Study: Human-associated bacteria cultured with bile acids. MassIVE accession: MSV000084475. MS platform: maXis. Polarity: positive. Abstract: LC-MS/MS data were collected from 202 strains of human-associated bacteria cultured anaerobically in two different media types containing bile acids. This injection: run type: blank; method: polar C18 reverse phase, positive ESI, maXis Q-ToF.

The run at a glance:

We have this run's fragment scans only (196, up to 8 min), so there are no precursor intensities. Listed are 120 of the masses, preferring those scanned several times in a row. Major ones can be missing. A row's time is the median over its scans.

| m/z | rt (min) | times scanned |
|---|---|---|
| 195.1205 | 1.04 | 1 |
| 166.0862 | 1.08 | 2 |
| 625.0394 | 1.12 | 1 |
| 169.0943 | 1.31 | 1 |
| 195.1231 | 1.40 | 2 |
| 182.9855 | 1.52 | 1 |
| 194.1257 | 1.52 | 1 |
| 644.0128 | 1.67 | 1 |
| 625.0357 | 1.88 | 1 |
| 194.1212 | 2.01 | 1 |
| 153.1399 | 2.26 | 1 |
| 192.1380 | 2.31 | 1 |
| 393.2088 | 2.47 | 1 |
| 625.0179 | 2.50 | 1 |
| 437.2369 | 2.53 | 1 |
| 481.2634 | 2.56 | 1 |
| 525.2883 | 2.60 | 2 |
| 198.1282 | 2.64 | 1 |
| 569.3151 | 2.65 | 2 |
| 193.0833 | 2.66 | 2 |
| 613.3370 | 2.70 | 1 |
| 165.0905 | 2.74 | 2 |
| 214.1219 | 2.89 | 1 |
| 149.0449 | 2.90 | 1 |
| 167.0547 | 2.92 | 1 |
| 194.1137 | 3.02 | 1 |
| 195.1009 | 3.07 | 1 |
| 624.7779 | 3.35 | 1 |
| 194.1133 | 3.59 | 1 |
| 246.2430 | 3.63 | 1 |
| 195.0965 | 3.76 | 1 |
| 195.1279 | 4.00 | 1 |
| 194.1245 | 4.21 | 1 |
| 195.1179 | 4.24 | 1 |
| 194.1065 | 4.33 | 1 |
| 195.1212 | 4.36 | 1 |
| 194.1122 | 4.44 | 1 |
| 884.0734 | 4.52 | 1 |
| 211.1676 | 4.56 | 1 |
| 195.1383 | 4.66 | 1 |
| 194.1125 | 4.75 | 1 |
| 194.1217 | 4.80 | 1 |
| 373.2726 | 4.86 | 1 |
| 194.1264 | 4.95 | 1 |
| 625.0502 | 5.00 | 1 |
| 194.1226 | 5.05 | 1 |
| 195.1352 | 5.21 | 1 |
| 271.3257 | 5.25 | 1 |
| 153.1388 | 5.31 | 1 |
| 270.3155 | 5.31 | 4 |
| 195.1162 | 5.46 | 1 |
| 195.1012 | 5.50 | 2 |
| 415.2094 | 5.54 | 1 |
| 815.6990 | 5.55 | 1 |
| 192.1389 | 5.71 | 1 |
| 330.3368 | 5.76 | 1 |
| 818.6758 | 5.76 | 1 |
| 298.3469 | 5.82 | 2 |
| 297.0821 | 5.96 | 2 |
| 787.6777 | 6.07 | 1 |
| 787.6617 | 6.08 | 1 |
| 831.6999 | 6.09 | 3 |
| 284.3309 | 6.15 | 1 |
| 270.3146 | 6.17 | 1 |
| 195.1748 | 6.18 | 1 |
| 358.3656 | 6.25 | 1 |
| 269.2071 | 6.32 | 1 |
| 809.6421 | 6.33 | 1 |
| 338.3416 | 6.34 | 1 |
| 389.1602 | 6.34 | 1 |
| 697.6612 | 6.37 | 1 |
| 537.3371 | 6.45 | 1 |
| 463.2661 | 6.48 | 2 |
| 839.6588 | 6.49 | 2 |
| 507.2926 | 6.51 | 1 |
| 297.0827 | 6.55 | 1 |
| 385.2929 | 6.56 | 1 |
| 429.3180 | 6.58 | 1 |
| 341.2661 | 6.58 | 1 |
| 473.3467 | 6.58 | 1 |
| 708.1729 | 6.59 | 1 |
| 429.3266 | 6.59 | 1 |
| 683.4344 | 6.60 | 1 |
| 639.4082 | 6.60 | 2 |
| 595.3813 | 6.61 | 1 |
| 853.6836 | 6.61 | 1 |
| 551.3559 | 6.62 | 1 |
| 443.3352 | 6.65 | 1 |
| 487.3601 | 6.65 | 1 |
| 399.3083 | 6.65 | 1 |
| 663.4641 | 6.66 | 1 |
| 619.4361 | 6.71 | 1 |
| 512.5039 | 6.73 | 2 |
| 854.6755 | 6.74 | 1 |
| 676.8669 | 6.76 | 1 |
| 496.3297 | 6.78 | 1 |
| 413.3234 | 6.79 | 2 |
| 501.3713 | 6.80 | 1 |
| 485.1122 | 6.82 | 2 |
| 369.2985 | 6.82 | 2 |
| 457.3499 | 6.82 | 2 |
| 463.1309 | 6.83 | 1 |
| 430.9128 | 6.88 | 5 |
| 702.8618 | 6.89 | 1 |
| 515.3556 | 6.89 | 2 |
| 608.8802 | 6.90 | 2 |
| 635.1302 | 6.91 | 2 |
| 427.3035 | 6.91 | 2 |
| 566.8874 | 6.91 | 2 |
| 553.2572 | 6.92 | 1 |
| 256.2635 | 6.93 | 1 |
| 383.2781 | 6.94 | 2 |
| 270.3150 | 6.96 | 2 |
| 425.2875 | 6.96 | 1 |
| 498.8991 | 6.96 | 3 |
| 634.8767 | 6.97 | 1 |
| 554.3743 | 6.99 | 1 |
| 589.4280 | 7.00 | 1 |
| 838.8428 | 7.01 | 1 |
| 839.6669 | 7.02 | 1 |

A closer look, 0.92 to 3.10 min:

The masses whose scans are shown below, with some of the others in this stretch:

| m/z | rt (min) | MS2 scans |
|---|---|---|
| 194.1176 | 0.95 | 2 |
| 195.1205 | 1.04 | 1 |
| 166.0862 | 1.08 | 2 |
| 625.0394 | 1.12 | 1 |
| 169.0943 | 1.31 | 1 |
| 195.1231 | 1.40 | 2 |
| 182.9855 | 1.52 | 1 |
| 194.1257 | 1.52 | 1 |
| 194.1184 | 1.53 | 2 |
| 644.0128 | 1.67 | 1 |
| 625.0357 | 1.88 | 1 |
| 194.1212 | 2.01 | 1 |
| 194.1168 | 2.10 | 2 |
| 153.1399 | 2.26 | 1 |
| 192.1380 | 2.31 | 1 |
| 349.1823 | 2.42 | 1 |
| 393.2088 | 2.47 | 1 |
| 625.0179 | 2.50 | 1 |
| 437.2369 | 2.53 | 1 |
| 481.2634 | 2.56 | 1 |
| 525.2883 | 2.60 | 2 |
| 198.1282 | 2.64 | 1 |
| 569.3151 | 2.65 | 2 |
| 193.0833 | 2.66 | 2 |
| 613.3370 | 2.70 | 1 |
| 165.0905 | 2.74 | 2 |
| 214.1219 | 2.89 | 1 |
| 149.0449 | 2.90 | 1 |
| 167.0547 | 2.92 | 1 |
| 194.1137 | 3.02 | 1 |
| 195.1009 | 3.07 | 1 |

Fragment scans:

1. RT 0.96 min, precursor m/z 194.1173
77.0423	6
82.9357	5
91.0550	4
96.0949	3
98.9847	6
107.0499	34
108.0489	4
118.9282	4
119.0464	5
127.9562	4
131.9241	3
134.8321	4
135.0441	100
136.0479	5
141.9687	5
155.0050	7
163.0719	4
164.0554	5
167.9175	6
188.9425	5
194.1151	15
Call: The ion is C11H16NO2+. A better scan would help confirm this. Estimated probability 0.98.
Peak assignments: 135.0441 = C8H7O2+ loss of C3H9N; 107.0499 = C7H7O+ loss of C4H9NO; 91.0550 = C7H7+

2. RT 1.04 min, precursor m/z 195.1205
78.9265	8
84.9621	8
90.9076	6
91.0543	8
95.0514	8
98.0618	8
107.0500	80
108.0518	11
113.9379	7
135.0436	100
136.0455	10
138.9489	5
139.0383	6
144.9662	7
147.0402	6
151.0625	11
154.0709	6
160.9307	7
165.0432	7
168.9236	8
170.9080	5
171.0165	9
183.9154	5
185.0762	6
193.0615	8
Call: Tentative composition C11H16NO2+. The selected precursor is its M+1 isotope peak. Estimated probability 0.71.

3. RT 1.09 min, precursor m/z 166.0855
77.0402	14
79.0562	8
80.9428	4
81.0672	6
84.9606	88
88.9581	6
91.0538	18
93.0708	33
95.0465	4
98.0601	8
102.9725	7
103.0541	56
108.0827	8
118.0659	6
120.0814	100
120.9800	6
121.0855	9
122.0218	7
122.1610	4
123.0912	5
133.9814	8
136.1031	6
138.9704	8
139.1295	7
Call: Likely Phenylalanine, NC(Cc1ccccc1)C(=O)O (C9H11NO2, [M+H]+). Estimated probability 0.85.
Peak assignments: 120.0814 = C8H10N+ phenylalanine immonium; 118.0659 = C8H8N+ loss of CH4O2; 103.0541 = C8H7+ loss of CH5NO2; 98.0601 = C5H8NO+ loss of C4H4O; 93.0708 = C7H9+ (*Cc1ccccc1); 91.0538 = C7H7+ benzyl/tropylium
Structure candidates for C9H11NO2 [M+H]+, most likely first: Phenylalanine, NC(Cc1ccccc1)C(=O)O (0.85); none of these (0.15)

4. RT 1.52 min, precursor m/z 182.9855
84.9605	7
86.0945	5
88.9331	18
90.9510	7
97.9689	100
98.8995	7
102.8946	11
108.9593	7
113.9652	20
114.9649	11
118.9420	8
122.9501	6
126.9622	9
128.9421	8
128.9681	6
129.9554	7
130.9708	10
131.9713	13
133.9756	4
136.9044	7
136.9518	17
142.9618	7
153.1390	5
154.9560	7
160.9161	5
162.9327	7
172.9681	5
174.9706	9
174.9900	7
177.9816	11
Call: Reads as inorganic or metal-containing ion. Estimated probability 0.65.

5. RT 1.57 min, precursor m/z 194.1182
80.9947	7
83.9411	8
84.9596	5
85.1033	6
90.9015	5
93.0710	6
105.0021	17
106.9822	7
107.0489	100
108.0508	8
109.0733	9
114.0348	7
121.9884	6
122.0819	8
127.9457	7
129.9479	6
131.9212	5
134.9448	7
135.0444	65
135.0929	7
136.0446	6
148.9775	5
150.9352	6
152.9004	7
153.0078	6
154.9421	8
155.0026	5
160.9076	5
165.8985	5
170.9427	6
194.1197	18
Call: The ion is C11H16NO2+. Estimated probability 0.95.
Peak assignments: 194.1197 = precursor; 135.0444 = C8H7O2+ loss of C3H9N; 107.0489 = C7H7O+ loss of C4H9NO

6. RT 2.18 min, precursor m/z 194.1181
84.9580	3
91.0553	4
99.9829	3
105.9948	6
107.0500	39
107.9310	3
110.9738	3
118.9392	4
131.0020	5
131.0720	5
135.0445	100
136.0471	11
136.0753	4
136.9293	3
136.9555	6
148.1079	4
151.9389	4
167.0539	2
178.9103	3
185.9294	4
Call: The ion is C11H16NO2+. A better scan would help confirm this. Estimated probability 0.96.
Peak assignments: 135.0445 = C8H7O2+ loss of C3H9N; 107.0500 = C7H7O+ loss of C4H9NO
Structure candidates, most likely first: (4-carboxyphenyl)methyl-trimethylazanium, C[N+](C)(C)Cc1ccc(C(=O)O)cc1 as [M]+ (0.13); 2-phenyl-2-(trimethylazaniumyl)acetate, C[N+](C)(C)C(C(=O)[O-])c1ccccc1 as [M+H]+ (0.03); C[N+](C)(C)CC(=O)c1ccc(O)cc1 as [M]+ (in silico) (0.03); none of these (0.81)

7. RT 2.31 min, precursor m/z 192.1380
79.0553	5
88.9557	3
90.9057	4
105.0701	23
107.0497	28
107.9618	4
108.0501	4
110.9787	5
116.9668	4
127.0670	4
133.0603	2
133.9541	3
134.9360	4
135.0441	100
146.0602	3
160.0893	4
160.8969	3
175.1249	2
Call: The ion is C12H18NO+. A better scan would help confirm this. Some main peaks are unassigned, so the spectrum may be mixed.

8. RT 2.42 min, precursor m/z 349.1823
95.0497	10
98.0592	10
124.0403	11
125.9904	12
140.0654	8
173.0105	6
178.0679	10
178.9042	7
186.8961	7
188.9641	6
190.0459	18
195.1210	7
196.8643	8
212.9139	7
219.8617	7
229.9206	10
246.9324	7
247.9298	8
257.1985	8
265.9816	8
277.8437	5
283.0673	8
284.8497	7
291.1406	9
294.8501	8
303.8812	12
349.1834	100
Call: Tentative composition C18H23F2N4O+. A better scan would help confirm this.

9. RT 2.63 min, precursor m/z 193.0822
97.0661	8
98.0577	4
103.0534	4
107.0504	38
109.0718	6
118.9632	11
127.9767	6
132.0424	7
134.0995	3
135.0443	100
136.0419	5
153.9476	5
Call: Tentative composition C9H14NaO3+. A better scan would help confirm this.

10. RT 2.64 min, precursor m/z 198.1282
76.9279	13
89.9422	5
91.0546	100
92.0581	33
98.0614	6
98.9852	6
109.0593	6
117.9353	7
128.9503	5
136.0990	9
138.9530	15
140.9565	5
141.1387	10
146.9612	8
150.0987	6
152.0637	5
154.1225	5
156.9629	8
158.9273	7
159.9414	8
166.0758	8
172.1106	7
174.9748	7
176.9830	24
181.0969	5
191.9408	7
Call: Tentative composition C14H16N+. Estimated probability 0.73.
Peak assignments: 91.0546 = C7H7+

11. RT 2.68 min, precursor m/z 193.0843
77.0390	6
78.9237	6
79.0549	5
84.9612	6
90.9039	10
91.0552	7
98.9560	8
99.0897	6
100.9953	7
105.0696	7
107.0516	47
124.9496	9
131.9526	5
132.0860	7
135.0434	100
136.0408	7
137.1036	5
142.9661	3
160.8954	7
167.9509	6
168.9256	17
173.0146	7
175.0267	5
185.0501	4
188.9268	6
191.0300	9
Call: Tentative composition C9H14NaO3+. A better scan would help confirm this.

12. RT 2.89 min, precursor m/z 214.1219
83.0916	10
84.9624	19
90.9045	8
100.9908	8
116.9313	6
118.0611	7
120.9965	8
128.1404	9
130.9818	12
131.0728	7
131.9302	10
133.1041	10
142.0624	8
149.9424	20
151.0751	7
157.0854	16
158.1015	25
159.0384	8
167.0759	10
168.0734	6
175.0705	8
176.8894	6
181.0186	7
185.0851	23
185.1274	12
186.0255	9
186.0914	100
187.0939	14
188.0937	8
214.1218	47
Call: The ion is C14H16NO+. A better scan would help confirm this.

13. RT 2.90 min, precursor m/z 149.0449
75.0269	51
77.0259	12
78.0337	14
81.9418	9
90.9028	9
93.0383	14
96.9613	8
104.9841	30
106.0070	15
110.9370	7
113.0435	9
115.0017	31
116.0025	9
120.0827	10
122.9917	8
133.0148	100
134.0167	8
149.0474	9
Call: Tentative composition C6H13S2+. Estimated probability 0.76.
Peak assignments: 133.0148 = C5H9S2+ loss of CH4; 75.0269 = C3H7S+ loss of C3H6S

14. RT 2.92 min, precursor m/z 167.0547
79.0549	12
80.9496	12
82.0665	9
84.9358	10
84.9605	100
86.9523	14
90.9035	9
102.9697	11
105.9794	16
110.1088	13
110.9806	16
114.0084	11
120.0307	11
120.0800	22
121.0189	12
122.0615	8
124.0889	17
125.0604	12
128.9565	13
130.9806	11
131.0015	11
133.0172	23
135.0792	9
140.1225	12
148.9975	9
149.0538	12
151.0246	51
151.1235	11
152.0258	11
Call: Low-mass fragments fit 79.0549 C6H7+. No confident formula. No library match.

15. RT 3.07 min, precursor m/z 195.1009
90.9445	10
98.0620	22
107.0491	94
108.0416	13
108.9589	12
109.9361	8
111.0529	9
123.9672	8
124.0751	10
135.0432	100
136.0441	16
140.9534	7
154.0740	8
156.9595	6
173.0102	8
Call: C11H15O3+; most likely C11H14O3 as [M+H]+. No structure assigned. A better scan would help confirm this. Estimated probability 0.86.
Peak assignments: 135.0432 = C8H7O2+ loss of C3H8O; 107.0491 = C7H7O+ loss of C4H8O2

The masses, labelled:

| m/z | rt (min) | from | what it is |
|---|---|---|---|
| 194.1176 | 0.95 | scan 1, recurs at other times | probably C11H16NO2+ (perhaps background, or a peak's tail) |
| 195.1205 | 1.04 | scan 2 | perhaps an isotope peak of C11H16NO2+ |
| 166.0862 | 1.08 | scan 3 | likely Phenylalanine, C9H11NO2 [M+H]+ |
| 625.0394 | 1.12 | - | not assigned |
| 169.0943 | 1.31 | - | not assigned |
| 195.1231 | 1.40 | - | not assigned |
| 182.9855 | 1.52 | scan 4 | probably an inorganic or metal-containing ion |
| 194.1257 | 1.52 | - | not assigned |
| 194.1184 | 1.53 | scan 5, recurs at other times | C11H16NO2+ (perhaps background, or a peak's tail) |
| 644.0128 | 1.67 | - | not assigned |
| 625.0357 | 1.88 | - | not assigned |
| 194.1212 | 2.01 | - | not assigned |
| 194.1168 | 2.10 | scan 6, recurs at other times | probably C11H16NO2+ (perhaps background, or a peak's tail) |
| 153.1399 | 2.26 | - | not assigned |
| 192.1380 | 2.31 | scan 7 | probably C12H18NO+ (the spectrum may be mixed) |
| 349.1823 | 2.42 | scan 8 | tentatively C18H23F2N4O+ |
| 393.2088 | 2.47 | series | likely an ethoxylated polymer, one of a series 44.026 Da apart in neutral mass |
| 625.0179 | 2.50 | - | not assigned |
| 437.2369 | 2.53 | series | likely an ethoxylated polymer, one of a series 44.026 Da apart in neutral mass |
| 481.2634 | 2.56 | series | likely an ethoxylated polymer, one of a series 44.026 Da apart in neutral mass |
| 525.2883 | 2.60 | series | likely an ethoxylated polymer, one of a series 44.026 Da apart in neutral mass |
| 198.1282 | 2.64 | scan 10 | tentatively C14H16N+ |
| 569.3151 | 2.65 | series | likely an ethoxylated polymer, one of a series 44.026 Da apart in neutral mass |
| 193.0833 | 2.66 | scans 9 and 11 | tentatively C9H14NaO3+ |
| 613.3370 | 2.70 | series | likely an ethoxylated polymer, one of a series 44.026 Da apart in neutral mass |
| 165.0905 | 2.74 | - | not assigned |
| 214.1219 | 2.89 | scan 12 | probably C14H16NO+ |
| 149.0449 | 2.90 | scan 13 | tentatively C6H13S2+ |
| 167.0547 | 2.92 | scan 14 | not assigned |
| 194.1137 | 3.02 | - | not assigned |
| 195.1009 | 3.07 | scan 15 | probably C11H14O3 [M+H]+ |